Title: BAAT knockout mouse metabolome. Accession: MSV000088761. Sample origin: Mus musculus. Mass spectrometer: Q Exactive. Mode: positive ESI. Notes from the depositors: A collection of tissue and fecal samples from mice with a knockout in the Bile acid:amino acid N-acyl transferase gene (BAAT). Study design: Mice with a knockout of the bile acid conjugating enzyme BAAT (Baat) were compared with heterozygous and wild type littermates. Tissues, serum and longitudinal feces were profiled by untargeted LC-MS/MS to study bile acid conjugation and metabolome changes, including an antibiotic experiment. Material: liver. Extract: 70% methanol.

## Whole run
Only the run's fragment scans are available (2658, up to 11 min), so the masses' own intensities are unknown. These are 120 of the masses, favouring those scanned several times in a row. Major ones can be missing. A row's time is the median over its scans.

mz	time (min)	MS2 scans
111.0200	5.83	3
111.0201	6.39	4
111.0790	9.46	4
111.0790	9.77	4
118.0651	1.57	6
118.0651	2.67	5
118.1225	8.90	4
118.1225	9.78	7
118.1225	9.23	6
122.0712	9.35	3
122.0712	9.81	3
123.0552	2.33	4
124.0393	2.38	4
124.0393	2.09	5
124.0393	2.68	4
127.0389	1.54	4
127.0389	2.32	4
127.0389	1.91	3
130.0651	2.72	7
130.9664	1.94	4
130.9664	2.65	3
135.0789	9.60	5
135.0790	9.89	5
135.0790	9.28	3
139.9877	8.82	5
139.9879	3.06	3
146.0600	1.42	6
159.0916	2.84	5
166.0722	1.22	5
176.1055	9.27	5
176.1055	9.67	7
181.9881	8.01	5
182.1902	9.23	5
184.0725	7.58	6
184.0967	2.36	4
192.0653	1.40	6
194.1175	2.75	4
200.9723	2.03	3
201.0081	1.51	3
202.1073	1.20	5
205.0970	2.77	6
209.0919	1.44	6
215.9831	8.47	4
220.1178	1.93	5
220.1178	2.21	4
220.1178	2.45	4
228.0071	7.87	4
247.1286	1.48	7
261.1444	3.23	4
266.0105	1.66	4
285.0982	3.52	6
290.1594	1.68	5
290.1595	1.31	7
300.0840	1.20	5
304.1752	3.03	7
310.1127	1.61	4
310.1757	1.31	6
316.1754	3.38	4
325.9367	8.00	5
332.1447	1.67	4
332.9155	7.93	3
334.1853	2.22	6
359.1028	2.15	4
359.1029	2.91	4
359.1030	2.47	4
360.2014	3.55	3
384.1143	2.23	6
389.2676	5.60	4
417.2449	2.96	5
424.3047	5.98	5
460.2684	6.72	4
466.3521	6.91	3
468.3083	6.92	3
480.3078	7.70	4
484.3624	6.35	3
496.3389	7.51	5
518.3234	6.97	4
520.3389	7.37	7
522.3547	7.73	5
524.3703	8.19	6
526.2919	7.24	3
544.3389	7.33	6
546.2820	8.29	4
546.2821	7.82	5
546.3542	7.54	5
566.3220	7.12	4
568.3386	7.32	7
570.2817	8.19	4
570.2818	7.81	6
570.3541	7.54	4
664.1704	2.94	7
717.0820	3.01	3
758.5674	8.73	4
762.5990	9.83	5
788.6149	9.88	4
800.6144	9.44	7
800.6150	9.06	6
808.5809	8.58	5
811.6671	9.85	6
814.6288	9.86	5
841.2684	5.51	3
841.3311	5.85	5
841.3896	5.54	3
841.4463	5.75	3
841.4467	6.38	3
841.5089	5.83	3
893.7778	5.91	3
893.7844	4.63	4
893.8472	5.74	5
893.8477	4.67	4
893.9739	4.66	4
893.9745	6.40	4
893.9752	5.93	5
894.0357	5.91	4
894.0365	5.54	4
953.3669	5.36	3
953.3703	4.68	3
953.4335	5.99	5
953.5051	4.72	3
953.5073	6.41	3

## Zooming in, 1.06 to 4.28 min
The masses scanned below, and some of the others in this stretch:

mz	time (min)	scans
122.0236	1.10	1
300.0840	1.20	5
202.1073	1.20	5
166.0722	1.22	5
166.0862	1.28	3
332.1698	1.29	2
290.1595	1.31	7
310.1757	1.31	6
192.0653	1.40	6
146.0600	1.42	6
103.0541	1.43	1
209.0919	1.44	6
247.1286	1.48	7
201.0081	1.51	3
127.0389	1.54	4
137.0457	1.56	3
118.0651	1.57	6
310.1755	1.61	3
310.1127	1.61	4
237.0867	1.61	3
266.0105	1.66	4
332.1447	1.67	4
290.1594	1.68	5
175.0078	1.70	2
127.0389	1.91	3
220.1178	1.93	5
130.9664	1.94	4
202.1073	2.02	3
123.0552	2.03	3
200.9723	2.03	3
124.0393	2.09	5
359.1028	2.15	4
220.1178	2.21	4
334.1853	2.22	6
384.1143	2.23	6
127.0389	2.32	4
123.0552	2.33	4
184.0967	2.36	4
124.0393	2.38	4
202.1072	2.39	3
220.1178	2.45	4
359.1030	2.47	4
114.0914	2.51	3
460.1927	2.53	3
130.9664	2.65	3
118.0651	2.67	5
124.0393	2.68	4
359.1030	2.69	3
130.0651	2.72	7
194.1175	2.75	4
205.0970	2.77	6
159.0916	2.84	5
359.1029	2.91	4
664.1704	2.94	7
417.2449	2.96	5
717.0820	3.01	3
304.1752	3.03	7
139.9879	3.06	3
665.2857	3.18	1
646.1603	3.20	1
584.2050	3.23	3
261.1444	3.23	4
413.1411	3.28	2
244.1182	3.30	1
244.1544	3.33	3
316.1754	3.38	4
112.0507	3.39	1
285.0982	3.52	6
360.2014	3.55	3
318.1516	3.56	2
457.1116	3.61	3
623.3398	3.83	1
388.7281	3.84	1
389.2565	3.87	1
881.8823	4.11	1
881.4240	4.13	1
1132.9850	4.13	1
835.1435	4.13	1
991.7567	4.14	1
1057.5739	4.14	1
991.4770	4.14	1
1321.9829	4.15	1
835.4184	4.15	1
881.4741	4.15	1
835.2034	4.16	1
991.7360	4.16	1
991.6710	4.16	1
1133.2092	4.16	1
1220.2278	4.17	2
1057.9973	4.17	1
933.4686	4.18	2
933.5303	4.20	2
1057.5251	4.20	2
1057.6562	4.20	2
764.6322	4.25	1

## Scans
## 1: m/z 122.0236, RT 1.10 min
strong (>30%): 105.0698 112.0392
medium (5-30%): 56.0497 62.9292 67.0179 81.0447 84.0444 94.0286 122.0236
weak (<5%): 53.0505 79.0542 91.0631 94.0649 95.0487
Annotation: The ion is C6H4NO2+. Much of the strong signal is not assigned to this ion.

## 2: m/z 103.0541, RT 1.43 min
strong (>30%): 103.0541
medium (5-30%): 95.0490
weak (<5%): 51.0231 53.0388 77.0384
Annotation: The ion is C8H7+. Possibly formed in the source.

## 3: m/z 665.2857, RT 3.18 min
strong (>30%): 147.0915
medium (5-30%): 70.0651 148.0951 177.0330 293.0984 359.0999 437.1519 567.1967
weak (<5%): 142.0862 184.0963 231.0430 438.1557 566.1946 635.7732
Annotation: By mass alone: 147.0915 C9H11N2+, 70.0651 C4H8N+.

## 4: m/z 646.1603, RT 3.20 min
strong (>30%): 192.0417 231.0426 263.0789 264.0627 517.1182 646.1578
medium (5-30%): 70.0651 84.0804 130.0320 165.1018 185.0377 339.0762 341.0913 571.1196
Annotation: Mass differences fit C5H7NO3 to 517.1182. By mass alone: 84.0804 C5H10N+, 70.0651 C4H8N+. Often a marker: 70.0651 (proline immonium); isomers are possible.

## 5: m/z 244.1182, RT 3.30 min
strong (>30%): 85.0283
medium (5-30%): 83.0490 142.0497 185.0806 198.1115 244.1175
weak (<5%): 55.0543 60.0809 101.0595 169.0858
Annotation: Ranked ion formulas (unconfirmed): C11H18NO5+, score 0.89. Top candidate: [M+H]+ of C11H17NO5. If C11H18NO5+: peaks explained: 198.1115 C10H16NO3+, 185.0806 C9H13O4+, 142.0497 C6H8NO3+, 85.0283 C4H5O2+, 83.0490 C5H7O+.

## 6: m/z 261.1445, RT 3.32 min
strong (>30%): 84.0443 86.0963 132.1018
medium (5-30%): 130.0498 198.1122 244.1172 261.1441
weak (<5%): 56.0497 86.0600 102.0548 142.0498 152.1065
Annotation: gamma-Glutamylleucine, C11H20N2O5, [M+H]+, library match (level 2). SMILES CC(C)CC(NC(=O)CCC(N)C(=O)O)C(=O)O No standard was run, so an isomer is possible.
Fragment ions: 261.1441 C11H21N2O5+ precursor; 244.1172 C11H18NO5+ loss of NH3; 198.1122 C10H16NO3+ loss of CH5NO2; 152.1065 C9H14NO+; 142.0498 C6H8NO3+; 132.1018 C6H14NO2+; 130.0498 C5H8NO3+; 102.0548 C4H8NO2+; 86.0963 C5H12N+; 86.0600 C4H8NO+; 84.0443 C4H6NO+; 56.0497 C3H6N+

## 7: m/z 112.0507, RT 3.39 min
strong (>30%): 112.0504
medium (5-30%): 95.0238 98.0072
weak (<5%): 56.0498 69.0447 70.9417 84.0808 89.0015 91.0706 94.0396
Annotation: Tentatively Cytosine, N=c1ccnc(O)[nH]1 (C4H5N3O, [M+H]+). Confidence 0.55.
Fragment ions: 112.0504 C4H6N3O+ precursor; 95.0238 C4H3N2O+ loss of NH3; 94.0396 C4H4N3+ loss of H2O; 69.0447 C3H5N2+ loss of HNCO; 56.0498 C3H6N+ loss of CN2O
Ranked candidates for C4H5N3O [M+H]+: Cytosine, N=c1ccnc(O)[nH]1 (55%); none of these (45%)

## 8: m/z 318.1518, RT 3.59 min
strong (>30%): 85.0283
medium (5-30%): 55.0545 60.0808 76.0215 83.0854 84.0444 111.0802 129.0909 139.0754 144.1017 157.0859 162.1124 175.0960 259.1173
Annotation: By mass alone: 162.1124 C7H16NO3+, 144.1017 C7H14NO2+, 111.0802 C7H11O+, 85.0283 C4H5O2+, 84.0444 C4H6NO+, 83.0854 C6H11+, 60.0808 C3H10N+, 55.0545 C4H7+. Often a marker: 85.0283 (the acylcarnitine marker); isomers are possible. Ranked ion formulas (unconfirmed): C12H25NNaO7+, score 0.12.

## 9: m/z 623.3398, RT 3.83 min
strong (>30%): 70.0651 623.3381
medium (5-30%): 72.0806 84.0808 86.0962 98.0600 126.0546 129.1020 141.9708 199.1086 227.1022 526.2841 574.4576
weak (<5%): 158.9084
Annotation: Best ion formula, uncertain: C29H47N6O9+. Confidence 0.65.
Fragment ions: 623.3381 C29H47N6O9+ precursor; 526.2841 C24H40N5O8+ loss of C5H7NO; 227.1022 C10H15N2O4+; 126.0546 C6H8NO2+; 98.0600 C5H8NO+; 86.0962 C5H12N+; 84.0808 C5H10N+; 72.0806 C4H10N+; 70.0651 C4H8N+

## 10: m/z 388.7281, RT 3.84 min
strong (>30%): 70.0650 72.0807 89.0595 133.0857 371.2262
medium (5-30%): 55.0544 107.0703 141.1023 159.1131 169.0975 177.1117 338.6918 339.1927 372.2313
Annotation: By mass alone: 141.1023 C7H13N2O+, 133.0857 C6H13O3+, 107.0703 C4H11O3+, 89.0595 C4H9O2+, 72.0807 C4H10N+, 70.0650 C4H8N+, 55.0544 C4H7+. Often a marker: 133.0857 (polyethylene glycol unit), 89.0595 (polyethylene glycol unit), 70.0650 (proline immonium); isomers are possible.

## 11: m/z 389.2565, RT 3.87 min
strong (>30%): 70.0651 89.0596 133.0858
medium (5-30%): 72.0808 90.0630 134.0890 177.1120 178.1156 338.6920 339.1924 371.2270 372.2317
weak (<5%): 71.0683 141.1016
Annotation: Best ion formula, uncertain: C16H38NO9+. What was isolated is the M+1 isotope of that ion. Confidence 0.86.

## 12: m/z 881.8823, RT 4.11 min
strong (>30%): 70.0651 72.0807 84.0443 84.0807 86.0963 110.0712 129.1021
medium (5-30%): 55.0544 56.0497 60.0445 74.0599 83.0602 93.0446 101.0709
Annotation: By mass alone: 110.0712 C5H8N3+, 101.0709 C4H9N2O+, 93.0446 C5H5N2+, 86.0963 C5H12N+, 84.0807 C5H10N+, 84.0443 C4H6NO+, 83.0602 C4H7N2+, 74.0599 C3H8NO+, 72.0807 C4H10N+, 70.0651 C4H8N+, 60.0445 C2H6NO+, 56.0497 C3H6N+, 55.0544 C4H7+. Often a marker: 110.0712 (histidine immonium), 86.0963 (leucine or isoleucine immonium), 84.0807 (lysine or pipecolate immonium); isomers are possible.

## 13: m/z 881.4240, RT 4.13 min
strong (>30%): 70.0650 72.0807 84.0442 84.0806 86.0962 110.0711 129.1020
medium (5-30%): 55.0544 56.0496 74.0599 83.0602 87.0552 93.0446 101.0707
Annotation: By mass alone: 110.0711 C5H8N3+, 101.0707 C4H9N2O+, 93.0446 C5H5N2+, 87.0552 C3H7N2O+, 86.0962 C5H12N+, 84.0806 C5H10N+, 84.0442 C4H6NO+, 83.0602 C4H7N2+, 74.0599 C3H8NO+, 72.0807 C4H10N+, 70.0650 C4H8N+, 56.0496 C3H6N+, 55.0544 C4H7+. Often a marker: 110.0711 (histidine immonium), 86.0962 (leucine or isoleucine immonium), 84.0806 (lysine or pipecolate immonium); isomers are possible.

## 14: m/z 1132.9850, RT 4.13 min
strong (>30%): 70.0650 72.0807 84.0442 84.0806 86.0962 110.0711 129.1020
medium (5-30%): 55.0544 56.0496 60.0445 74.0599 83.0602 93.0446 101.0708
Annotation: By mass alone: 110.0711 C5H8N3+, 101.0708 C4H9N2O+, 93.0446 C5H5N2+, 86.0962 C5H12N+, 84.0806 C5H10N+, 84.0442 C4H6NO+, 83.0602 C4H7N2+, 74.0599 C3H8NO+, 72.0807 C4H10N+, 70.0650 C4H8N+, 60.0445 C2H6NO+, 56.0496 C3H6N+, 55.0544 C4H7+. Often a marker: 110.0711 (histidine immonium), 86.0962 (leucine or isoleucine immonium), 84.0806 (lysine or pipecolate immonium); isomers are possible.

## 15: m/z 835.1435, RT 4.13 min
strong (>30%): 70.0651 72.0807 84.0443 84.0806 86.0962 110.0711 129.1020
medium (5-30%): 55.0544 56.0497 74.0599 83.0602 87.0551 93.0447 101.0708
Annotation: By mass alone: 110.0711 C5H8N3+, 101.0708 C4H9N2O+, 93.0447 C5H5N2+, 87.0551 C3H7N2O+, 86.0962 C5H12N+, 84.0806 C5H10N+, 84.0443 C4H6NO+, 83.0602 C4H7N2+, 74.0599 C3H8NO+, 72.0807 C4H10N+, 70.0651 C4H8N+, 56.0497 C3H6N+, 55.0544 C4H7+. Often a marker: 110.0711 (histidine immonium), 86.0962 (leucine or isoleucine immonium), 84.0806 (lysine or pipecolate immonium); isomers are possible.

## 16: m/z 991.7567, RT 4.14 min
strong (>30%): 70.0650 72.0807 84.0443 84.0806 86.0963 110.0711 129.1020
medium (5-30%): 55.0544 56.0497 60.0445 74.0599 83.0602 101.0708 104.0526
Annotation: By mass alone: 110.0711 C5H8N3+, 101.0708 C4H9N2O+, 86.0963 C5H12N+, 84.0806 C5H10N+, 84.0443 C4H6NO+, 83.0602 C4H7N2+, 74.0599 C3H8NO+, 72.0807 C4H10N+, 70.0650 C4H8N+, 60.0445 C2H6NO+, 56.0497 C3H6N+, 55.0544 C4H7+. Often a marker: 110.0711 (histidine immonium), 86.0963 (leucine or isoleucine immonium), 84.0806 (lysine or pipecolate immonium); isomers are possible.

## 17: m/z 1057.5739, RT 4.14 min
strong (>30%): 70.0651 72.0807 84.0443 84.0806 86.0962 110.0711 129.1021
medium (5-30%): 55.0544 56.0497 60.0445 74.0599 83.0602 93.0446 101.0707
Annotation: By mass alone: 110.0711 C5H8N3+, 101.0707 C4H9N2O+, 93.0446 C5H5N2+, 86.0962 C5H12N+, 84.0806 C5H10N+, 84.0443 C4H6NO+, 83.0602 C4H7N2+, 74.0599 C3H8NO+, 72.0807 C4H10N+, 70.0651 C4H8N+, 60.0445 C2H6NO+, 56.0497 C3H6N+, 55.0544 C4H7+. Often a marker: 110.0711 (histidine immonium), 86.0962 (leucine or isoleucine immonium), 84.0806 (lysine or pipecolate immonium); isomers are possible.

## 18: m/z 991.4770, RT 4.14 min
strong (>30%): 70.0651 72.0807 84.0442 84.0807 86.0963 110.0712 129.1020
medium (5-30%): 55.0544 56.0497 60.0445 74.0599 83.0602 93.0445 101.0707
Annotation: C54H67N6O12+; most likely C27H33N3O6 as [2M+H]+. No structure assigned. Another ion of the same compound would help confirm this. Confidence 0.74.
Fragment ions: 110.0712 C5H8N3+; 101.0707 C4H9N2O+; 93.0445 C5H5N2+; 86.0963 C5H12N+; 84.0807 C5H10N+; 84.0442 C4H6NO+; 83.0602 C4H7N2+; 74.0599 C3H8NO+; 72.0807 C4H10N+; 70.0651 C4H8N+; 60.0445 C2H6NO+; 56.0497 C3H6N+; 55.0544 C4H7+

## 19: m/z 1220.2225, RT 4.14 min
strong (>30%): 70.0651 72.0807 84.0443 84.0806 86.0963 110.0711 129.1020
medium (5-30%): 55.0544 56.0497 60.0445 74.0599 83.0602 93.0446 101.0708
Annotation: By mass alone: 110.0711 C5H8N3+, 101.0708 C4H9N2O+, 93.0446 C5H5N2+, 86.0963 C5H12N+, 84.0806 C5H10N+, 84.0443 C4H6NO+, 83.0602 C4H7N2+, 74.0599 C3H8NO+, 72.0807 C4H10N+, 70.0651 C4H8N+, 60.0445 C2H6NO+, 56.0497 C3H6N+, 55.0544 C4H7+. Often a marker: 110.0711 (histidine immonium), 86.0963 (leucine or isoleucine immonium), 84.0806 (lysine or pipecolate immonium); isomers are possible.

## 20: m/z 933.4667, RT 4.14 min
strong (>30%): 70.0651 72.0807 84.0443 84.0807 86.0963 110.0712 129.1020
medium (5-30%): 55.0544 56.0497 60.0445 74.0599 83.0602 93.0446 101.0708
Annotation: By mass alone: 110.0712 C5H8N3+, 101.0708 C4H9N2O+, 93.0446 C5H5N2+, 86.0963 C5H12N+, 84.0807 C5H10N+, 84.0443 C4H6NO+, 83.0602 C4H7N2+, 74.0599 C3H8NO+, 72.0807 C4H10N+, 70.0651 C4H8N+, 60.0445 C2H6NO+, 56.0497 C3H6N+, 55.0544 C4H7+. Often a marker: 110.0712 (histidine immonium), 86.0963 (leucine or isoleucine immonium), 84.0807 (lysine or pipecolate immonium); isomers are possible.

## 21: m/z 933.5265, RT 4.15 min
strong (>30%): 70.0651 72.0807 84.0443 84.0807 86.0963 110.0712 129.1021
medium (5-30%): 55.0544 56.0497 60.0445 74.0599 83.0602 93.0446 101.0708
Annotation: By mass alone: 110.0712 C5H8N3+, 101.0708 C4H9N2O+, 93.0446 C5H5N2+, 86.0963 C5H12N+, 84.0807 C5H10N+, 84.0443 C4H6NO+, 83.0602 C4H7N2+, 74.0599 C3H8NO+, 72.0807 C4H10N+, 70.0651 C4H8N+, 60.0445 C2H6NO+, 56.0497 C3H6N+, 55.0544 C4H7+. Often a marker: 110.0712 (histidine immonium), 86.0963 (leucine or isoleucine immonium), 84.0807 (lysine or pipecolate immonium); isomers are possible.

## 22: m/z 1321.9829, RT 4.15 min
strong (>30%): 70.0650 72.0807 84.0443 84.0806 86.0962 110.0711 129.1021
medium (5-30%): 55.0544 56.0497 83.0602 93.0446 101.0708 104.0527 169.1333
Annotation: By mass alone: 169.1333 C9H17N2O+, 110.0711 C5H8N3+, 101.0708 C4H9N2O+, 93.0446 C5H5N2+, 86.0962 C5H12N+, 84.0806 C5H10N+, 84.0443 C4H6NO+, 83.0602 C4H7N2+, 72.0807 C4H10N+, 70.0650 C4H8N+, 56.0497 C3H6N+, 55.0544 C4H7+. Often a marker: 110.0711 (histidine immonium), 86.0962 (leucine or isoleucine immonium), 84.0806 (lysine or pipecolate immonium); isomers are possible.

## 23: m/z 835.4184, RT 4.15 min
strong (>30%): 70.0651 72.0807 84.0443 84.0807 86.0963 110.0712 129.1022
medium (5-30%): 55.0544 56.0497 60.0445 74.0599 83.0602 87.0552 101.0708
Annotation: By mass alone: 110.0712 C5H8N3+, 101.0708 C4H9N2O+, 87.0552 C3H7N2O+, 86.0963 C5H12N+, 84.0807 C5H10N+, 84.0443 C4H6NO+, 83.0602 C4H7N2+, 74.0599 C3H8NO+, 72.0807 C4H10N+, 70.0651 C4H8N+, 60.0445 C2H6NO+, 56.0497 C3H6N+, 55.0544 C4H7+. Often a marker: 110.0712 (histidine immonium), 86.0963 (leucine or isoleucine immonium), 84.0807 (lysine or pipecolate immonium); isomers are possible.

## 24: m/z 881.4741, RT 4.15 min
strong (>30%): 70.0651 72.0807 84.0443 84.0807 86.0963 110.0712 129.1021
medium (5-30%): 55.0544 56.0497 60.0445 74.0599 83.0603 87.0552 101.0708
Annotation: By mass alone: 110.0712 C5H8N3+, 101.0708 C4H9N2O+, 87.0552 C3H7N2O+, 86.0963 C5H12N+, 84.0807 C5H10N+, 84.0443 C4H6NO+, 83.0603 C4H7N2+, 74.0599 C3H8NO+, 72.0807 C4H10N+, 70.0651 C4H8N+, 60.0445 C2H6NO+, 56.0497 C3H6N+, 55.0544 C4H7+. Often a marker: 110.0712 (histidine immonium), 86.0963 (leucine or isoleucine immonium), 84.0807 (lysine or pipecolate immonium); isomers are possible.

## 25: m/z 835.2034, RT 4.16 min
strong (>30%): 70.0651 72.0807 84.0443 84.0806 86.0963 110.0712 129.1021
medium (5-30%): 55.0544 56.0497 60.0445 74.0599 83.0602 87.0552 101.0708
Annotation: By mass alone: 110.0712 C5H8N3+, 101.0708 C4H9N2O+, 87.0552 C3H7N2O+, 86.0963 C5H12N+, 84.0806 C5H10N+, 84.0443 C4H6NO+, 83.0602 C4H7N2+, 74.0599 C3H8NO+, 72.0807 C4H10N+, 70.0651 C4H8N+, 60.0445 C2H6NO+, 56.0497 C3H6N+, 55.0544 C4H7+. Often a marker: 110.0712 (histidine immonium), 86.0963 (leucine or isoleucine immonium), 84.0806 (lysine or pipecolate immonium); isomers are possible.

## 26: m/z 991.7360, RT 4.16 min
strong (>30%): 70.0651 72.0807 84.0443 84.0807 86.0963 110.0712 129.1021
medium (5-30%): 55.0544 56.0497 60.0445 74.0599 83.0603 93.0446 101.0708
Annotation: By mass alone: 110.0712 C5H8N3+, 101.0708 C4H9N2O+, 93.0446 C5H5N2+, 86.0963 C5H12N+, 84.0807 C5H10N+, 84.0443 C4H6NO+, 83.0603 C4H7N2+, 74.0599 C3H8NO+, 72.0807 C4H10N+, 70.0651 C4H8N+, 60.0445 C2H6NO+, 56.0497 C3H6N+, 55.0544 C4H7+. Often a marker: 110.0712 (histidine immonium), 86.0963 (leucine or isoleucine immonium), 84.0807 (lysine or pipecolate immonium); isomers are possible.

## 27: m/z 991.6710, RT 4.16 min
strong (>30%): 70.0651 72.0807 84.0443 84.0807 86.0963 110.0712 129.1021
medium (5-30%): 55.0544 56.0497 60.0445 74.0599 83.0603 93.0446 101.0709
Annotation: Best ion formula, uncertain: C48H101N2O14P2+. The call may need more than this one scan. Confidence 0.72.
Fragment ions: 101.0709 C4H9N2O+; 93.0446 C5H5N2+; 86.0963 C5H12N+; 84.0807 C5H10N+; 84.0443 C4H6NO+; 83.0603 C4H7N2+; 74.0599 C3H8NO+; 72.0807 C4H10N+; 70.0651 C4H8N+; 60.0445 C2H6NO+; 56.0497 C3H6N+; 55.0544 C4H7+

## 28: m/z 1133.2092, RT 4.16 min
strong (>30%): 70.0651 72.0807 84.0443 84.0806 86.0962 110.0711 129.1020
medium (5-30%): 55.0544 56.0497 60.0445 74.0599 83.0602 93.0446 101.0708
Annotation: By mass alone: 110.0711 C5H8N3+, 101.0708 C4H9N2O+, 93.0446 C5H5N2+, 86.0962 C5H12N+, 84.0806 C5H10N+, 84.0443 C4H6NO+, 83.0602 C4H7N2+, 74.0599 C3H8NO+, 72.0807 C4H10N+, 70.0651 C4H8N+, 60.0445 C2H6NO+, 56.0497 C3H6N+, 55.0544 C4H7+. Often a marker: 110.0711 (histidine immonium), 86.0962 (leucine or isoleucine immonium), 84.0806 (lysine or pipecolate immonium); isomers are possible.

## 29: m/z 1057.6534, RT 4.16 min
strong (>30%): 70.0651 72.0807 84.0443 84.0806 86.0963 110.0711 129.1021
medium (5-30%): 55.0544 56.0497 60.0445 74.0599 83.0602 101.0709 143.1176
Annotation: By mass alone: 143.1176 C7H15N2O+, 110.0711 C5H8N3+, 101.0709 C4H9N2O+, 86.0963 C5H12N+, 84.0806 C5H10N+, 84.0443 C4H6NO+, 83.0602 C4H7N2+, 74.0599 C3H8NO+, 72.0807 C4H10N+, 70.0651 C4H8N+, 60.0445 C2H6NO+, 56.0497 C3H6N+, 55.0544 C4H7+. Often a marker: 110.0711 (histidine immonium), 86.0963 (leucine or isoleucine immonium), 84.0806 (lysine or pipecolate immonium); isomers are possible.

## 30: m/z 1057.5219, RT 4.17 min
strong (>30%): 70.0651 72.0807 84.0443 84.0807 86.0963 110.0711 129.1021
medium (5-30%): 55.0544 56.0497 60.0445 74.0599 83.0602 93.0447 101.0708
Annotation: By mass alone: 110.0711 C5H8N3+, 101.0708 C4H9N2O+, 93.0447 C5H5N2+, 86.0963 C5H12N+, 84.0807 C5H10N+, 84.0443 C4H6NO+, 83.0602 C4H7N2+, 74.0599 C3H8NO+, 72.0807 C4H10N+, 70.0651 C4H8N+, 60.0445 C2H6NO+, 56.0497 C3H6N+, 55.0544 C4H7+. Often a marker: 110.0711 (histidine immonium), 86.0963 (leucine or isoleucine immonium), 84.0807 (lysine or pipecolate immonium); isomers are possible.

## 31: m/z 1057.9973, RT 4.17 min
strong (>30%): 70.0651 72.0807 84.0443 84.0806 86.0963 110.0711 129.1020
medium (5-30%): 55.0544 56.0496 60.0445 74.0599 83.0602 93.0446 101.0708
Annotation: By mass alone: 110.0711 C5H8N3+, 101.0708 C4H9N2O+, 93.0446 C5H5N2+, 86.0963 C5H12N+, 84.0806 C5H10N+, 84.0443 C4H6NO+, 83.0602 C4H7N2+, 74.0599 C3H8NO+, 72.0807 C4H10N+, 70.0651 C4H8N+, 60.0445 C2H6NO+, 56.0496 C3H6N+, 55.0544 C4H7+. Often a marker: 110.0711 (histidine immonium), 86.0963 (leucine or isoleucine immonium), 84.0806 (lysine or pipecolate immonium); isomers are possible.

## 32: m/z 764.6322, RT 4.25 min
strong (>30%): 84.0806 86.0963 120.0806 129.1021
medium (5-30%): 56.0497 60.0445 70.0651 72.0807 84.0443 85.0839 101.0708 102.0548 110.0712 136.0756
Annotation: By mass alone: 110.0712 C5H8N3+, 102.0548 C4H8NO2+, 101.0708 C4H9N2O+, 86.0963 C5H12N+, 84.0806 C5H10N+, 84.0443 C4H6NO+, 72.0807 C4H10N+, 70.0651 C4H8N+, 60.0445 C2H6NO+, 56.0497 C3H6N+. Often a marker: 86.0963 (leucine or isoleucine immonium), 84.0806 (lysine or pipecolate immonium), 84.0443 (glutamate or glutamine fragment); isomers are possible.

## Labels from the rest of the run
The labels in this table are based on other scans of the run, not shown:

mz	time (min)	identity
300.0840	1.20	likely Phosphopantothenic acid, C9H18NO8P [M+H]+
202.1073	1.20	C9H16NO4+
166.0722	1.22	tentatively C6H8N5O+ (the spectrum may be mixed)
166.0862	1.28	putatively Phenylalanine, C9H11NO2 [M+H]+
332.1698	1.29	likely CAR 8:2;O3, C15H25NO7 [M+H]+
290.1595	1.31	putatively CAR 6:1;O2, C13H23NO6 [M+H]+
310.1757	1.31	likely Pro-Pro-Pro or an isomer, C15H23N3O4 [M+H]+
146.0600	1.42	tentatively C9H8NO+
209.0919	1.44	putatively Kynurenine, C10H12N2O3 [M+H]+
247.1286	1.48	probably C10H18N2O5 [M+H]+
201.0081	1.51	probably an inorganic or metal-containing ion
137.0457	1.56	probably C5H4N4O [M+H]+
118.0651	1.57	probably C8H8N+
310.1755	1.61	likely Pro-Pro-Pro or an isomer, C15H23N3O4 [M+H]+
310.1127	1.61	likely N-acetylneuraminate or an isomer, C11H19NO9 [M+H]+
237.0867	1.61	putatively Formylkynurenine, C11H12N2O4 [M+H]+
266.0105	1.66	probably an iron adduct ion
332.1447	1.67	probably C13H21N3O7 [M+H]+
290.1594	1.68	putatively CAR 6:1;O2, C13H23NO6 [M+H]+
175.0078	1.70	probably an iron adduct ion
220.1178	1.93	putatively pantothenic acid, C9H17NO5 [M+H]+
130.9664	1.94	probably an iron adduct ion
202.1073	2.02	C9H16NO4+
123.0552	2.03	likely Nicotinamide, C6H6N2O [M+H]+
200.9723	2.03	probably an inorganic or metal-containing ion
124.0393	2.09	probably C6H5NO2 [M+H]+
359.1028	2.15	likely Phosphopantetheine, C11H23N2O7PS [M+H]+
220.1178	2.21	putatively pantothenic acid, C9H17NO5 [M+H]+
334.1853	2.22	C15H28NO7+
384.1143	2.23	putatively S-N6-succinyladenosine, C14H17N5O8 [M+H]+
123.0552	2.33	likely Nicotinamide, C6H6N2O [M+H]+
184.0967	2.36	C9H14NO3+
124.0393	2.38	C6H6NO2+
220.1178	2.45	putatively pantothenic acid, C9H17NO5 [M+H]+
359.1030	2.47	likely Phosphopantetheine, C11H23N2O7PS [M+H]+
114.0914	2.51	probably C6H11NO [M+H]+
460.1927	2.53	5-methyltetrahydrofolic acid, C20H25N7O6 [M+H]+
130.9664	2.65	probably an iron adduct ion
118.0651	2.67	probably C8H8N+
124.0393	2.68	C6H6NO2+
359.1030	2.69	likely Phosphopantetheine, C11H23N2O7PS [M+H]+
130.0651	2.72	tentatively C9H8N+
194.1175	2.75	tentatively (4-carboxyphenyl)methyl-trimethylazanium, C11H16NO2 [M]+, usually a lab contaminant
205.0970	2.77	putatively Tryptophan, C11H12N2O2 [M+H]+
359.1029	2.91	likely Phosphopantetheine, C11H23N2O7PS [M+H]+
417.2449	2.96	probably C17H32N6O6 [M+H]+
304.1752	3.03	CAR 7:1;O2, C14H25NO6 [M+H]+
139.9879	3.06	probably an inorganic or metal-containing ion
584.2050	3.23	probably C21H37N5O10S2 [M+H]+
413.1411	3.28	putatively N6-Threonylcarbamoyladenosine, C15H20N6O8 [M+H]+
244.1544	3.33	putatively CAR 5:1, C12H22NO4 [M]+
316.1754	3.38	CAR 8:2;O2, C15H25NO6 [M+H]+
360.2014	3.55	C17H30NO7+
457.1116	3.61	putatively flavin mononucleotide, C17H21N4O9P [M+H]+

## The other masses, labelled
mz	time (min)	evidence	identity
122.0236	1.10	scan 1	probably C6H4NO2+ (the spectrum may be mixed)
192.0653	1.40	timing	probably [M+H-NH3]+ of the molecule that gives 209.0919 (putatively Kynurenine)
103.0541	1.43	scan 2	probably C8H7+
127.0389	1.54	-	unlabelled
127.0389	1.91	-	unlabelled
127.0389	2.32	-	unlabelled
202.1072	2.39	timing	probably [M+H-H2O]+ of the molecule that gives 220.1178 (putatively pantothenic acid)
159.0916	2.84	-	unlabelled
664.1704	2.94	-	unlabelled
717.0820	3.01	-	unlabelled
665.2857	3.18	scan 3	unlabelled
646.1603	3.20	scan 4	unlabelled
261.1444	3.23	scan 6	putatively gamma-Glutamylleucine or an isomer, C11H20N2O5 [M+H]+
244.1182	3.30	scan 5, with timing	probably [M+H-NH3]+ of the molecule that gives 261.1444 (putatively gamma-Glutamylleucine or an isomer)
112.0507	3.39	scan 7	tentatively Cytosine, C4H5N3O [M+H]+
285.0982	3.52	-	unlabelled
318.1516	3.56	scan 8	unlabelled
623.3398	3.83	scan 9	tentatively C29H47N6O9+
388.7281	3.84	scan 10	unlabelled
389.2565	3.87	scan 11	perhaps an isotope peak of C16H38NO9+
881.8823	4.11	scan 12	unlabelled
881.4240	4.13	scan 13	unlabelled
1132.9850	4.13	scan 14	unlabelled
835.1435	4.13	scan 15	unlabelled
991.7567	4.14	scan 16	unlabelled
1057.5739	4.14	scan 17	unlabelled
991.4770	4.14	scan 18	probably C27H33N3O6 [2M+H]+
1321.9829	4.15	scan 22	unlabelled
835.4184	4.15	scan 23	unlabelled
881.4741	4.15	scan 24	unlabelled
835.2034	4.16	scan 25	unlabelled
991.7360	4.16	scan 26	unlabelled
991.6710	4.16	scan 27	tentatively C48H101N2O14P2+
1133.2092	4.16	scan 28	unlabelled
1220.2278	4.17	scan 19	unlabelled
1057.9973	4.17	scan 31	unlabelled
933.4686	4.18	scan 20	unlabelled
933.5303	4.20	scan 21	unlabelled
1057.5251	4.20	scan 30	unlabelled
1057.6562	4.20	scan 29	unlabelled
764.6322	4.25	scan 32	unlabelled

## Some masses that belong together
- At 1.44 min, 2 masses probably come from one molecule, putatively Kynurenine (C10H12N2O3): 209.0919 [M+H]+ and 192.0653 [M+H-NH3]+.
- At 2.45 min, 2 masses probably come from one molecule, putatively pantothenic acid (C9H17NO5): 220.1178 [M+H]+ and 202.1072 [M+H-H2O]+.
- At 3.23 min, 2 masses probably come from one molecule, putatively gamma-Glutamylleucine or an isomer (C11H20N2O5): 261.1444 [M+H]+ and 244.1182 [M+H-NH3]+.